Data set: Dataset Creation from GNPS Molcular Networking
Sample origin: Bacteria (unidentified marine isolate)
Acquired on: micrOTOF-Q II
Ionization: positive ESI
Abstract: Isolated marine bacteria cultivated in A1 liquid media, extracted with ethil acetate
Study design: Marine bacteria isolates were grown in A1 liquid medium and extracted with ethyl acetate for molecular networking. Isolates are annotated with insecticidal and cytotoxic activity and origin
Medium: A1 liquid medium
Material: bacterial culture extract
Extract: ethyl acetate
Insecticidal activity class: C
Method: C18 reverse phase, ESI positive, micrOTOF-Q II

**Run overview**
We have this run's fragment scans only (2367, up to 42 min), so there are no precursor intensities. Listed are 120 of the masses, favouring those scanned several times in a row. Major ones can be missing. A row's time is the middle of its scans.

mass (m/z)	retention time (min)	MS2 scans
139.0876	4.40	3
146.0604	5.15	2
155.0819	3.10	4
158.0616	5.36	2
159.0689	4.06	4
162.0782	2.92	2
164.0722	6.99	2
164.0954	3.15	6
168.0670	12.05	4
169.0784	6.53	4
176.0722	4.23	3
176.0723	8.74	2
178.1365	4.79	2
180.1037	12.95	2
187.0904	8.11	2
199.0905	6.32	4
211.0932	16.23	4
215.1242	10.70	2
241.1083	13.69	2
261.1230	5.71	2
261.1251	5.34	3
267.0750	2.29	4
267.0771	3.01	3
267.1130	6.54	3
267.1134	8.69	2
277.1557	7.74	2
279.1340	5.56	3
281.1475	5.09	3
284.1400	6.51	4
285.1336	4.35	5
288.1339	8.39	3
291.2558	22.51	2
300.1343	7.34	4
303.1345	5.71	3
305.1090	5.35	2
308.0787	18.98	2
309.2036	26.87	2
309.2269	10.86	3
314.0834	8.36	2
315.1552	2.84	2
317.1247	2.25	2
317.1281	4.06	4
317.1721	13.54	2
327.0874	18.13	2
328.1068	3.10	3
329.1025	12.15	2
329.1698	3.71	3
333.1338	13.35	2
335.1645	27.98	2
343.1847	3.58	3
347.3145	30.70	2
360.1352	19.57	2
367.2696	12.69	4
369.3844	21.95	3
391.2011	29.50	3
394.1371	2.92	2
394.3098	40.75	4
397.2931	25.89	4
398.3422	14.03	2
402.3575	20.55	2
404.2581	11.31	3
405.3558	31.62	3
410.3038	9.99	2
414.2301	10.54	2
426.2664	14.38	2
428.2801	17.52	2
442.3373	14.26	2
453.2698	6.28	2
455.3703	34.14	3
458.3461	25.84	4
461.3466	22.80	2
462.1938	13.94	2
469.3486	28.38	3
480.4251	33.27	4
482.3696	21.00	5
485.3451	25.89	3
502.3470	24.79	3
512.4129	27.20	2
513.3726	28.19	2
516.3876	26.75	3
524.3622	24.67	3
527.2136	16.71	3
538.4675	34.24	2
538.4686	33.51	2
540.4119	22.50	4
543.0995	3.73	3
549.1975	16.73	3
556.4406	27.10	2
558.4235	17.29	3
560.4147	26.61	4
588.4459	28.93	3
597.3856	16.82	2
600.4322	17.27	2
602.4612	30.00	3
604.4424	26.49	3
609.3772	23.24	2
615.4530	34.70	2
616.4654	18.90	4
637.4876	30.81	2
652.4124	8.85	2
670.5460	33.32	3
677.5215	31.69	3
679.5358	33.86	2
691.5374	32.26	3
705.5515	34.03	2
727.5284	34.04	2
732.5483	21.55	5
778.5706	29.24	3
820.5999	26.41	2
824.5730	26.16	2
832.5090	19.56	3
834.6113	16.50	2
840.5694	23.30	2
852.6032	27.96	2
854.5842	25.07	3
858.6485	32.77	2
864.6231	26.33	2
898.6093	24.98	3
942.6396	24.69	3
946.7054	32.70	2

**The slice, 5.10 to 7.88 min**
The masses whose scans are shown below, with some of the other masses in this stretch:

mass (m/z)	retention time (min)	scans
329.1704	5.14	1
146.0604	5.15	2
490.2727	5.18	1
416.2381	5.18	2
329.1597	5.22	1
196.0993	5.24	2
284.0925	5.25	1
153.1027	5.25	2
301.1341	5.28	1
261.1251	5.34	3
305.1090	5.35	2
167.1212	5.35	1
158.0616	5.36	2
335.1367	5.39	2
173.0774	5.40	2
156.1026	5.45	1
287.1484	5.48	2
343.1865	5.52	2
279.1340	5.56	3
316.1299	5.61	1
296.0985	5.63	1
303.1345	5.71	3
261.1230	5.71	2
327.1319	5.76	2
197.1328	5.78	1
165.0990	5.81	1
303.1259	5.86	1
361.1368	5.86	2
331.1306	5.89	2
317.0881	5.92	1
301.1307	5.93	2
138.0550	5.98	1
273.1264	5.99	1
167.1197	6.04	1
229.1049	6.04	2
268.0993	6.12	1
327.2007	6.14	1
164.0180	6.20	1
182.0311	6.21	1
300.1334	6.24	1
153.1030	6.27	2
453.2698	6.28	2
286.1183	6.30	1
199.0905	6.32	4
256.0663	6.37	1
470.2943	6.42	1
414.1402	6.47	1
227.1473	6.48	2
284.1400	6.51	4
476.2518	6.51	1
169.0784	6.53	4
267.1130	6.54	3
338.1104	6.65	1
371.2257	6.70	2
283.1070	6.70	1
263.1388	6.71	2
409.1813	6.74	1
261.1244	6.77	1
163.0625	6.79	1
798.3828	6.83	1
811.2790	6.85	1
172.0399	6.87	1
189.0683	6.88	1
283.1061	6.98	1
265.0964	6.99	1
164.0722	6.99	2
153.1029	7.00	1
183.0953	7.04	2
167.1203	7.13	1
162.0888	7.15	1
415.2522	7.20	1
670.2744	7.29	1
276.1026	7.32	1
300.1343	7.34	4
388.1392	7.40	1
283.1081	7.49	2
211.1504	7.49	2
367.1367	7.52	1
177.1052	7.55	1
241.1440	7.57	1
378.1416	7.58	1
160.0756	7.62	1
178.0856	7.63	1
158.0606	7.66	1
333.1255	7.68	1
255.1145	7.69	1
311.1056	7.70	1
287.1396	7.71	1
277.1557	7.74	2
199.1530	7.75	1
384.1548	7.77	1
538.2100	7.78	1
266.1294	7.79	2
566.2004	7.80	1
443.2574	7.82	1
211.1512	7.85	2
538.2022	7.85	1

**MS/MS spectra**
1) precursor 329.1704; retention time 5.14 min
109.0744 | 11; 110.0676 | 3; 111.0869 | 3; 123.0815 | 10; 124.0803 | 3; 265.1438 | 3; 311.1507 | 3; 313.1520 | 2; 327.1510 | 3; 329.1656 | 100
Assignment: Fragments with one fitting formula: 123.0815 C8H11O+.

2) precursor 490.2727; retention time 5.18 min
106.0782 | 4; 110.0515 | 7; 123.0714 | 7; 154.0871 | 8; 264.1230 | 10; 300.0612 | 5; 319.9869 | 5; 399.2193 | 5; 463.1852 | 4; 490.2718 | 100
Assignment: Fragments with one fitting formula: 154.0871 C8H12NO2+.

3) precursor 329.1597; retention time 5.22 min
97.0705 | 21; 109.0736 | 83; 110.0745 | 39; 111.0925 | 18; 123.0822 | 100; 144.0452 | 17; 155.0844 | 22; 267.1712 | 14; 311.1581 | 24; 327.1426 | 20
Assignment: Fragments with one fitting formula: 111.0925 C6H11N2+.

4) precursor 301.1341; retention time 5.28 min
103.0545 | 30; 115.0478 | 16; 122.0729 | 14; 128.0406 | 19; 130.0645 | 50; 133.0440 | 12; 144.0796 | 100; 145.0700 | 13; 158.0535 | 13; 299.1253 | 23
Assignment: Fragments with one fitting formula: 115.0478 C4H7N2O2+. Formula candidates: C12H21N4O3S+, score 0.18.

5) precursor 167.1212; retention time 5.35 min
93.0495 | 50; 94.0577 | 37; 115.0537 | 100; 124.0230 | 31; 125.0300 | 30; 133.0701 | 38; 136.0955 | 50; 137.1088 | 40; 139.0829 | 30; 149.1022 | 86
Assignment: Neutral losses: CH2O to 137.1088.

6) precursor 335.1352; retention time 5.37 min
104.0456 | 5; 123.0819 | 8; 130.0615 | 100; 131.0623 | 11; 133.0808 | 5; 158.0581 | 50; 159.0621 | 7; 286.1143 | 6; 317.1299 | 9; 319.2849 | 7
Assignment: Best ion formula, uncertain: C20H19N2O3+. A better scan would help confirm this. Confidence 0.63.
Peaks: 158.0581 C10H8NO+ loss of C10H11NO2; 317.1299 C20H17N2O2+ loss of H2O

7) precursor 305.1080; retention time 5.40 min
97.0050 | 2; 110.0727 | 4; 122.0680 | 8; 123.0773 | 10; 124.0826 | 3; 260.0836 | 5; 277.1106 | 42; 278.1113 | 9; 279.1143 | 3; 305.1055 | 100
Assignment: Neutral losses: CO to 277.1106, CH3NO to 260.0836.

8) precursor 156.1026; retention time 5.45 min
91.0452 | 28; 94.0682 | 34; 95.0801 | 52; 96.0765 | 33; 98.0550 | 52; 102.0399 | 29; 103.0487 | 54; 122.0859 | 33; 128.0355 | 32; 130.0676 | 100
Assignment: The ion is C8H14NO2+. A better scan would help confirm this. Some main peaks are unassigned, so the spectrum may be mixed.

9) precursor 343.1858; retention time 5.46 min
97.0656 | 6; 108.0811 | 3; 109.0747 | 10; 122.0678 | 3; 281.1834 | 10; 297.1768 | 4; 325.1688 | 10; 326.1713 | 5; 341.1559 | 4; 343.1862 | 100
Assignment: Neutral losses: CH2O2 to 297.1768. Fragments with one fitting formula: 108.0811 C7H10N+.

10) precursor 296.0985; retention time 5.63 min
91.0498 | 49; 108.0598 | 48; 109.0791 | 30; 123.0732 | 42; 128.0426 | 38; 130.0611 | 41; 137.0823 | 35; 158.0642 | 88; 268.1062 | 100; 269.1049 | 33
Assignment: No annotation.

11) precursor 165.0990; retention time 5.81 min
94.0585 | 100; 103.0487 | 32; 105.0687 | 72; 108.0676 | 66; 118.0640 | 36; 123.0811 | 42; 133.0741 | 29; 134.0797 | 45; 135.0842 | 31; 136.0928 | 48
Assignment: Fragments with one fitting formula: 134.0797 C5H12NO3+.

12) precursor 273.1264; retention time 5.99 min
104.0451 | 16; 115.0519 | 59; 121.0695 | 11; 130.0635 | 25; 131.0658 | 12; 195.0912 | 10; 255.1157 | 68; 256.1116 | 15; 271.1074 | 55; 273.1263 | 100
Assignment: Neutral losses: H2O to 255.1157. Formula candidates: C12H21N2O3S+, score 0.69. If right, neutral C12H20N2O3S, [M+H]+. Assuming C12H21N2O3S+: fragments: 255.1157 C12H19N2O2S+, 130.0635 C9H8N+, 121.0695 C5H13OS+, 115.0519 C9H7+.

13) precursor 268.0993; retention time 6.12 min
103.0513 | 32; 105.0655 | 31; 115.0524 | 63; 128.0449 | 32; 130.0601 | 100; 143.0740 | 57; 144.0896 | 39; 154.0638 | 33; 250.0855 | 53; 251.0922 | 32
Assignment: Neutral losses: H2O to 250.0855.

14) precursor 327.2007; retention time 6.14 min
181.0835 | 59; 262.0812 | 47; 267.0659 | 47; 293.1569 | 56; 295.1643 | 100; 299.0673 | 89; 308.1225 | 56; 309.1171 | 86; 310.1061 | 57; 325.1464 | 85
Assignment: Not annotated.

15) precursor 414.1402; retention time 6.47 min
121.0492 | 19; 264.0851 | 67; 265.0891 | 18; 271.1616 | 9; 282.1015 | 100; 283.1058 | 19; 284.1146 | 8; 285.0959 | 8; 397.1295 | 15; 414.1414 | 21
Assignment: Best ion formula, uncertain: C16H24N5O6S+. A better scan would help confirm this. Confidence 0.53.
Peaks: 271.1616 C13H23N2O4+ loss of C3HN3O2S; 282.1015 C11H16N5O2S+ loss of C5H8O4; 285.0959 C14H13N4O3+; 414.1414 C16H24N5O6S+ precursor

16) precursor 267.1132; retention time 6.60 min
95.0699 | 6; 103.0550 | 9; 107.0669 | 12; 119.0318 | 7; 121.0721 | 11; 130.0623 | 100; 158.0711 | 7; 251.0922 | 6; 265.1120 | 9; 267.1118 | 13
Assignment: The ion is C16H15N2O2+. Another ion of the same compound would help confirm this. Some main peaks are unassigned, so the spectrum may be mixed.

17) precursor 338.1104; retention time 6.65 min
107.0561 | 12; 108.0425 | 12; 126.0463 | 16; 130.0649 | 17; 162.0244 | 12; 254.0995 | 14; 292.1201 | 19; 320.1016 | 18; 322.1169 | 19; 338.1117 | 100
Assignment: Ion C16H17N3NaO4+, likely [M+Na]+ of C16H17N3O4; structure open. Another ion of the same compound would help confirm this. Confidence 0.86.
Peaks: 107.0561 C4H8N2Na+; 130.0649 C9H8N+; 320.1016 C16H15N3NaO3+ loss of H2O; 338.1117 C16H17N3NaO4+ precursor

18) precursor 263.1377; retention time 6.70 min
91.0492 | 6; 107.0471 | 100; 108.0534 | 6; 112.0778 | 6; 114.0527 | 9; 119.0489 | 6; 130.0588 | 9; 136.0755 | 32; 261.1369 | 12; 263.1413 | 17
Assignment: Ion C14H19N2O3+, likely [M+H]+ of C14H18N2O3; structure open. Confidence 0.85.
Peaks: 91.0492 C2H7N2O2+ loss of C12H12O; 107.0471 C7H7O+ loss of C7H12N2O2; 114.0527 C5H8NO2+ loss of C9H11NO; 119.0489 C8H7O+ loss of C6H12N2O2; 136.0755 C8H10NO+ loss of C6H9NO2

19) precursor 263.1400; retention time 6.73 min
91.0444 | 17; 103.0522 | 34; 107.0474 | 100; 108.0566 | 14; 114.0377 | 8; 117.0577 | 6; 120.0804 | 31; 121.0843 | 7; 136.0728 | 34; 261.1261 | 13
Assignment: Ion C14H19N2O3+, likely [M+H]+ of C14H18N2O3; structure open. A better scan would help confirm this. Confidence 0.79.
Peaks: 103.0522 C8H7+ loss of C6H12N2O3; 107.0474 C7H7O+ loss of C7H12N2O2; 120.0804 C8H10N+ loss of C6H9NO3

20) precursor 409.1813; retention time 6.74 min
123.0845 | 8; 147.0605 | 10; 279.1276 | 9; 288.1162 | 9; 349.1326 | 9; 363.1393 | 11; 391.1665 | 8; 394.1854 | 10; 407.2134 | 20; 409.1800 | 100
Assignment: Neutral losses: H2O to 391.1665, C2H6O to 363.1393.

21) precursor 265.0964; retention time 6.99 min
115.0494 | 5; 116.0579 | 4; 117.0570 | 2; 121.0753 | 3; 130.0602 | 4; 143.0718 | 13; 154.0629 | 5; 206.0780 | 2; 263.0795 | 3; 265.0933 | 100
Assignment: Unassigned.

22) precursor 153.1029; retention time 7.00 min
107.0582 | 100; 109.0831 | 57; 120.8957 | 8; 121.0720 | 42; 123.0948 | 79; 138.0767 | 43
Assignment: Ion C8H13N2O+, likely [M+H]+ of C8H12N2O; structure open.

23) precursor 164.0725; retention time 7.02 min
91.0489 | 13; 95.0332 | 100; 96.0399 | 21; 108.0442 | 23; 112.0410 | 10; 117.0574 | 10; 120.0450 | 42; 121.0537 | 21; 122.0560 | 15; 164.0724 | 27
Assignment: Ion C9H10NO2+, likely [M+H]+ of C9H9NO2; structure open. Some main peaks are unassigned, so the spectrum may be mixed.

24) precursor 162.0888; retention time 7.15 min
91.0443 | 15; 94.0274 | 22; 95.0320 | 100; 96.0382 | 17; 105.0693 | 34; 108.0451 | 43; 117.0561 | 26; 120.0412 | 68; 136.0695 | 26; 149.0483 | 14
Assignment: Neutral losses: C3H6 to 120.0412.

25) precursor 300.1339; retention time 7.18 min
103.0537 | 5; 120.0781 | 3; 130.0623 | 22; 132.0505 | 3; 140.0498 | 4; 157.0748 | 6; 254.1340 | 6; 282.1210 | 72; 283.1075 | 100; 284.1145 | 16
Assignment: Ion C16H18N3O3+, likely [M+H]+ of C16H17N3O3; structure open. A better scan would help confirm this. Confidence 0.90.
Possible structures for C16H17N3O3 [M+H]+ (probability): O=C1C2CC3(O)c4ccccc4NC3N2C(=O)C2CCCN12, p=0.44; something else, p=0.56
Peaks: 103.0537 C8H7+ loss of C8H11N3O3; 157.0748 C10H9N2+ loss of C6H9NO3; 282.1210 C16H16N3O2+ loss of H2O; 283.1075 C16H15N2O3+ loss of NH3

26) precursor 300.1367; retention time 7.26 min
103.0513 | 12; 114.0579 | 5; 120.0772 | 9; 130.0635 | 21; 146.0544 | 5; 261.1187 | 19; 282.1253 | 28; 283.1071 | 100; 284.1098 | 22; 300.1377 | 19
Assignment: Ion C16H18N3O3+, likely [M+H]+ of C16H17N3O3; structure open. A better scan would help confirm this. Confidence 0.81.
Possible structures for C16H17N3O3 [M+H]+ (probability): O=C1C2CC3(O)c4ccccc4NC3N2C(=O)C2CCCN12, p=0.39; something else, p=0.61
Peaks: 103.0513 C3H7N2O2+ loss of C13H11NO; 120.0772 C3H10N3O2+ loss of C13H8O; 130.0635 C9H8N+ loss of C7H10N2O3; 146.0544 C4H8N3O3+ loss of C12H10; 282.1253 C16H16N3O2+ loss of H2O; 283.1071 C16H15N2O3+ loss of NH3

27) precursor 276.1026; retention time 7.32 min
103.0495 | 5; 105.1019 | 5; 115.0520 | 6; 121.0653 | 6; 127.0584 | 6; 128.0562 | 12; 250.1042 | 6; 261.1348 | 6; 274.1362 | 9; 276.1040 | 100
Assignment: Fragments with one fitting formula: 105.1019 C4H13N2O+.

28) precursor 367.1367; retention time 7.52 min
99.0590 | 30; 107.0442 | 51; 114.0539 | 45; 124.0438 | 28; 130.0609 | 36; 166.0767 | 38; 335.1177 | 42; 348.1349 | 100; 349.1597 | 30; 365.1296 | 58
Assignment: No annotation.

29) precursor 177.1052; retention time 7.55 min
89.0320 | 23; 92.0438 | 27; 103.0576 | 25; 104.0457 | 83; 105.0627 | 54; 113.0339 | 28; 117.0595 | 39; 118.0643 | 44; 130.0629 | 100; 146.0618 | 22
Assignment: Neutral losses: CH5N to 146.0618.

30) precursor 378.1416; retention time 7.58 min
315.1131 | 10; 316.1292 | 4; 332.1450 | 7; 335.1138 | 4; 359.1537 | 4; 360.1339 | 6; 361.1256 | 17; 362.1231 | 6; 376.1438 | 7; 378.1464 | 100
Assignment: Unassigned.

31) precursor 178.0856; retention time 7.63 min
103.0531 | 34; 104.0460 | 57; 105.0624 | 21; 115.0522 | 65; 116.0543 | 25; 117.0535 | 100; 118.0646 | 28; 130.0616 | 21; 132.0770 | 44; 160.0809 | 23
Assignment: Best ion formula, uncertain: C10H12NO2+. Another ion of the same compound would help confirm this. Some main peaks are unassigned, so the spectrum may be mixed.

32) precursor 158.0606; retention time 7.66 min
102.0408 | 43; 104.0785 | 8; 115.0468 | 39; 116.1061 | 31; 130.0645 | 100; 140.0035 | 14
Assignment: Best ion formula, uncertain: C10H8NO+. Another ion of the same compound would help confirm this. Some main peaks are unassigned, so the spectrum may be mixed.

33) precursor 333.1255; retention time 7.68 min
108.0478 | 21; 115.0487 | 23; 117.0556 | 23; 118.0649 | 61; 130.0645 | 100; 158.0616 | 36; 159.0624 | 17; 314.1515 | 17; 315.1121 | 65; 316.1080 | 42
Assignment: Neutral losses: H2O to 315.1121.

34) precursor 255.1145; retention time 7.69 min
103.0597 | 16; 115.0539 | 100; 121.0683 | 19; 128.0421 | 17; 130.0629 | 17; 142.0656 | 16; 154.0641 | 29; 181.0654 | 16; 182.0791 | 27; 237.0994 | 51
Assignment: Formula candidates: C15H15N2O2+, score 0.29.

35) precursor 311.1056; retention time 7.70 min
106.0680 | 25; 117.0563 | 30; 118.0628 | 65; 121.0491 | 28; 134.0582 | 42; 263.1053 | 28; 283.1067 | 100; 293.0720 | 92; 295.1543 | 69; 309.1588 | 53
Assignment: Neutral losses: CO to 283.1067.

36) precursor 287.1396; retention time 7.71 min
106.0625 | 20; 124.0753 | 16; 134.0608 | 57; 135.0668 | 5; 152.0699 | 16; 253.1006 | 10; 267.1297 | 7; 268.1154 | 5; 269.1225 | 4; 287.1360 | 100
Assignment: Ion C16H19N2O3+, likely [M+H]+ of C16H18N2O3; structure open. Confidence 0.83.
Peaks: 124.0753 C7H10NO+ loss of C9H9NO2; 134.0608 C8H8NO+ loss of C8H11NO2; 152.0699 C8H10NO2+ loss of C8H9NO; 287.1360 C16H19N2O3+ precursor

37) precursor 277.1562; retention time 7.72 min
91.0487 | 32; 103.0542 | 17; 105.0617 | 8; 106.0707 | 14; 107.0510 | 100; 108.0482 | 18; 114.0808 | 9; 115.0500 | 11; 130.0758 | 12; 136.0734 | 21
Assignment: Formula candidates: C12H25N2O3S+, score 0.10.

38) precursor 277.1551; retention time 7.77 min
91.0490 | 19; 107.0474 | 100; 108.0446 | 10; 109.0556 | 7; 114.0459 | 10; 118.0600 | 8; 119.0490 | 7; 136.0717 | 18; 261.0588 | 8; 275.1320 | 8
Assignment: Ion C15H21N2O3+, likely [M+H]+ of C15H20N2O3; structure open. A better scan would help confirm this. Confidence 0.76.
Peaks: 91.0490 C2H7N2O2+ loss of C13H14O; 107.0474 C7H7O+ loss of C8H14N2O2; 108.0446 C6H6NO+ loss of C9H15NO2; 119.0490 C8H7O+ loss of C7H14N2O2

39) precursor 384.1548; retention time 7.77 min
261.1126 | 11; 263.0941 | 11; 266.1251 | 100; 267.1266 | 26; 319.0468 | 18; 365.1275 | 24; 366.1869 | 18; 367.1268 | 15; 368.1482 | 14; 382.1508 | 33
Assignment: Neutral losses: NH3 to 367.1268.

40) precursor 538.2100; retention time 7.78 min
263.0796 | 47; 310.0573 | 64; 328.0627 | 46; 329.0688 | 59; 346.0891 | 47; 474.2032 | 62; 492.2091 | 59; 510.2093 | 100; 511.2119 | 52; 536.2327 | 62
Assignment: Neutral losses: CO to 510.2093.

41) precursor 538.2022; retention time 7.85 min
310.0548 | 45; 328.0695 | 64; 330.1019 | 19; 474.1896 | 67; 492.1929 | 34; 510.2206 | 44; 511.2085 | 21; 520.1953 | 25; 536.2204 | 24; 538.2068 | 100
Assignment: Neutral losses: CH2O2 to 492.1929. Formula candidates: C24H32N3O11+, score 0.26.

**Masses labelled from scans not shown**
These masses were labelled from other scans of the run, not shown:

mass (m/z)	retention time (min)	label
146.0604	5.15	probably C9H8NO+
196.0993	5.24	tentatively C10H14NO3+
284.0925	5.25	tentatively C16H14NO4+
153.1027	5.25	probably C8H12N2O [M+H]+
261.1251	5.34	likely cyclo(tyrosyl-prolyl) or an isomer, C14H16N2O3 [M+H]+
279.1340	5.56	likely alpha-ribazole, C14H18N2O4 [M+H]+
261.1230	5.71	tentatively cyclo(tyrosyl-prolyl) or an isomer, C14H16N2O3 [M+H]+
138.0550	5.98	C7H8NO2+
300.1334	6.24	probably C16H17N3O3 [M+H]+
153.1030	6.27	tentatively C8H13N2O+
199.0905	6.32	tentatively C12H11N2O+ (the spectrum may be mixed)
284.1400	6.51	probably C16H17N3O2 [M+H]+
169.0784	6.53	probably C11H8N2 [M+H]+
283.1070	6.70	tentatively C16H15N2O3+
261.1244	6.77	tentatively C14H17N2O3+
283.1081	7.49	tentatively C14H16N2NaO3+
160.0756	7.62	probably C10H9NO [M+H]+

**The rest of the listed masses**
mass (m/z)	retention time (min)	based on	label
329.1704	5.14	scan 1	unlabelled
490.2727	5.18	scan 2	unlabelled
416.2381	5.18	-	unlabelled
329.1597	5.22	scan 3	unlabelled
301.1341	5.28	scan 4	unlabelled
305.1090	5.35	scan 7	unlabelled
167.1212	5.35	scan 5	unlabelled
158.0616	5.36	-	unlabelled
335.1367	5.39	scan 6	tentatively C20H19N2O3+
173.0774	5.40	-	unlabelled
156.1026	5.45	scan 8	probably C8H14NO2+ (the spectrum may be mixed)
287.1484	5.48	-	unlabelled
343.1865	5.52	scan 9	unlabelled
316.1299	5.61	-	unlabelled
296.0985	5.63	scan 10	unlabelled
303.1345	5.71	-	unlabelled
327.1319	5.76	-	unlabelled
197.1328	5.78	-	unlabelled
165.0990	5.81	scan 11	unlabelled
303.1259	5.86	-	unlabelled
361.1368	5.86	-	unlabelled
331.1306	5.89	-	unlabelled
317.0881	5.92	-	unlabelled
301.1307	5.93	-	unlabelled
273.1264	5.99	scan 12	unlabelled
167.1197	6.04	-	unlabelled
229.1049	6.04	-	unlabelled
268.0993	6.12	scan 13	unlabelled
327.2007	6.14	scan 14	unlabelled
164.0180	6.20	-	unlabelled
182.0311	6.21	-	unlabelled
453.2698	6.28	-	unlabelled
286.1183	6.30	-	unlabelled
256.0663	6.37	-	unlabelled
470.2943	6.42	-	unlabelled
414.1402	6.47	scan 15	tentatively C16H24N5O6S+
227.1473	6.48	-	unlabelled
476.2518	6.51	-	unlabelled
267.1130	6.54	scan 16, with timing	probably [M+H-NH3]+ of the molecule that gives 284.1400 (C16H17N3O2)
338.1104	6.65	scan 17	probably C16H17N3O4 [M+Na]+
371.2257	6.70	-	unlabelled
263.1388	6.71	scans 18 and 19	probably C14H18N2O3 [M+H]+
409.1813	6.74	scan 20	unlabelled
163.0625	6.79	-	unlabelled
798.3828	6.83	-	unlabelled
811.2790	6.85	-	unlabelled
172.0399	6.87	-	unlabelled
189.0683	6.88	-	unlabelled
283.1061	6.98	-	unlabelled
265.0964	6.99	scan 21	unlabelled
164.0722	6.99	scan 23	probably C9H9NO2 [M+H]+ (the spectrum may be mixed)
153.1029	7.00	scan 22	probably C8H12N2O [M+H]+
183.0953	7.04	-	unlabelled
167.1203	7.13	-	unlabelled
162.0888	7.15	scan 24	unlabelled
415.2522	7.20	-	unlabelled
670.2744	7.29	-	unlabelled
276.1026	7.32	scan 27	unlabelled
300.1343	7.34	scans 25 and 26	probably C16H17N3O3 [M+H]+
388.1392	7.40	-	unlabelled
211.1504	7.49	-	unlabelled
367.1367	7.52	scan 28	unlabelled
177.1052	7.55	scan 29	unlabelled
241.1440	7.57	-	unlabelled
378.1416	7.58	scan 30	unlabelled
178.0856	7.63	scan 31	tentatively C10H12NO2+ (the spectrum may be mixed)
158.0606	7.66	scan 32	tentatively C10H8NO+ (the spectrum may be mixed)
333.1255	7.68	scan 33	unlabelled
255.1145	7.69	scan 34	unlabelled
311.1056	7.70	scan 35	unlabelled
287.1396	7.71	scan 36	probably C16H18N2O3 [M+H]+
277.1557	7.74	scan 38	probably C15H20N2O3 [M+H]+
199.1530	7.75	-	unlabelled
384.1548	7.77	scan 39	unlabelled
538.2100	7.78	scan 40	unlabelled
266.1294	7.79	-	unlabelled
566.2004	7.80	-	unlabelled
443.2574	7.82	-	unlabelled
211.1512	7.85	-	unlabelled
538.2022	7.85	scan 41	unlabelled

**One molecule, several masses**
- At 6.51 min, 2 masses probably come from one molecule, C16H17N3O2: 284.1400 [M+H]+ and 267.1130 [M+H-NH3]+.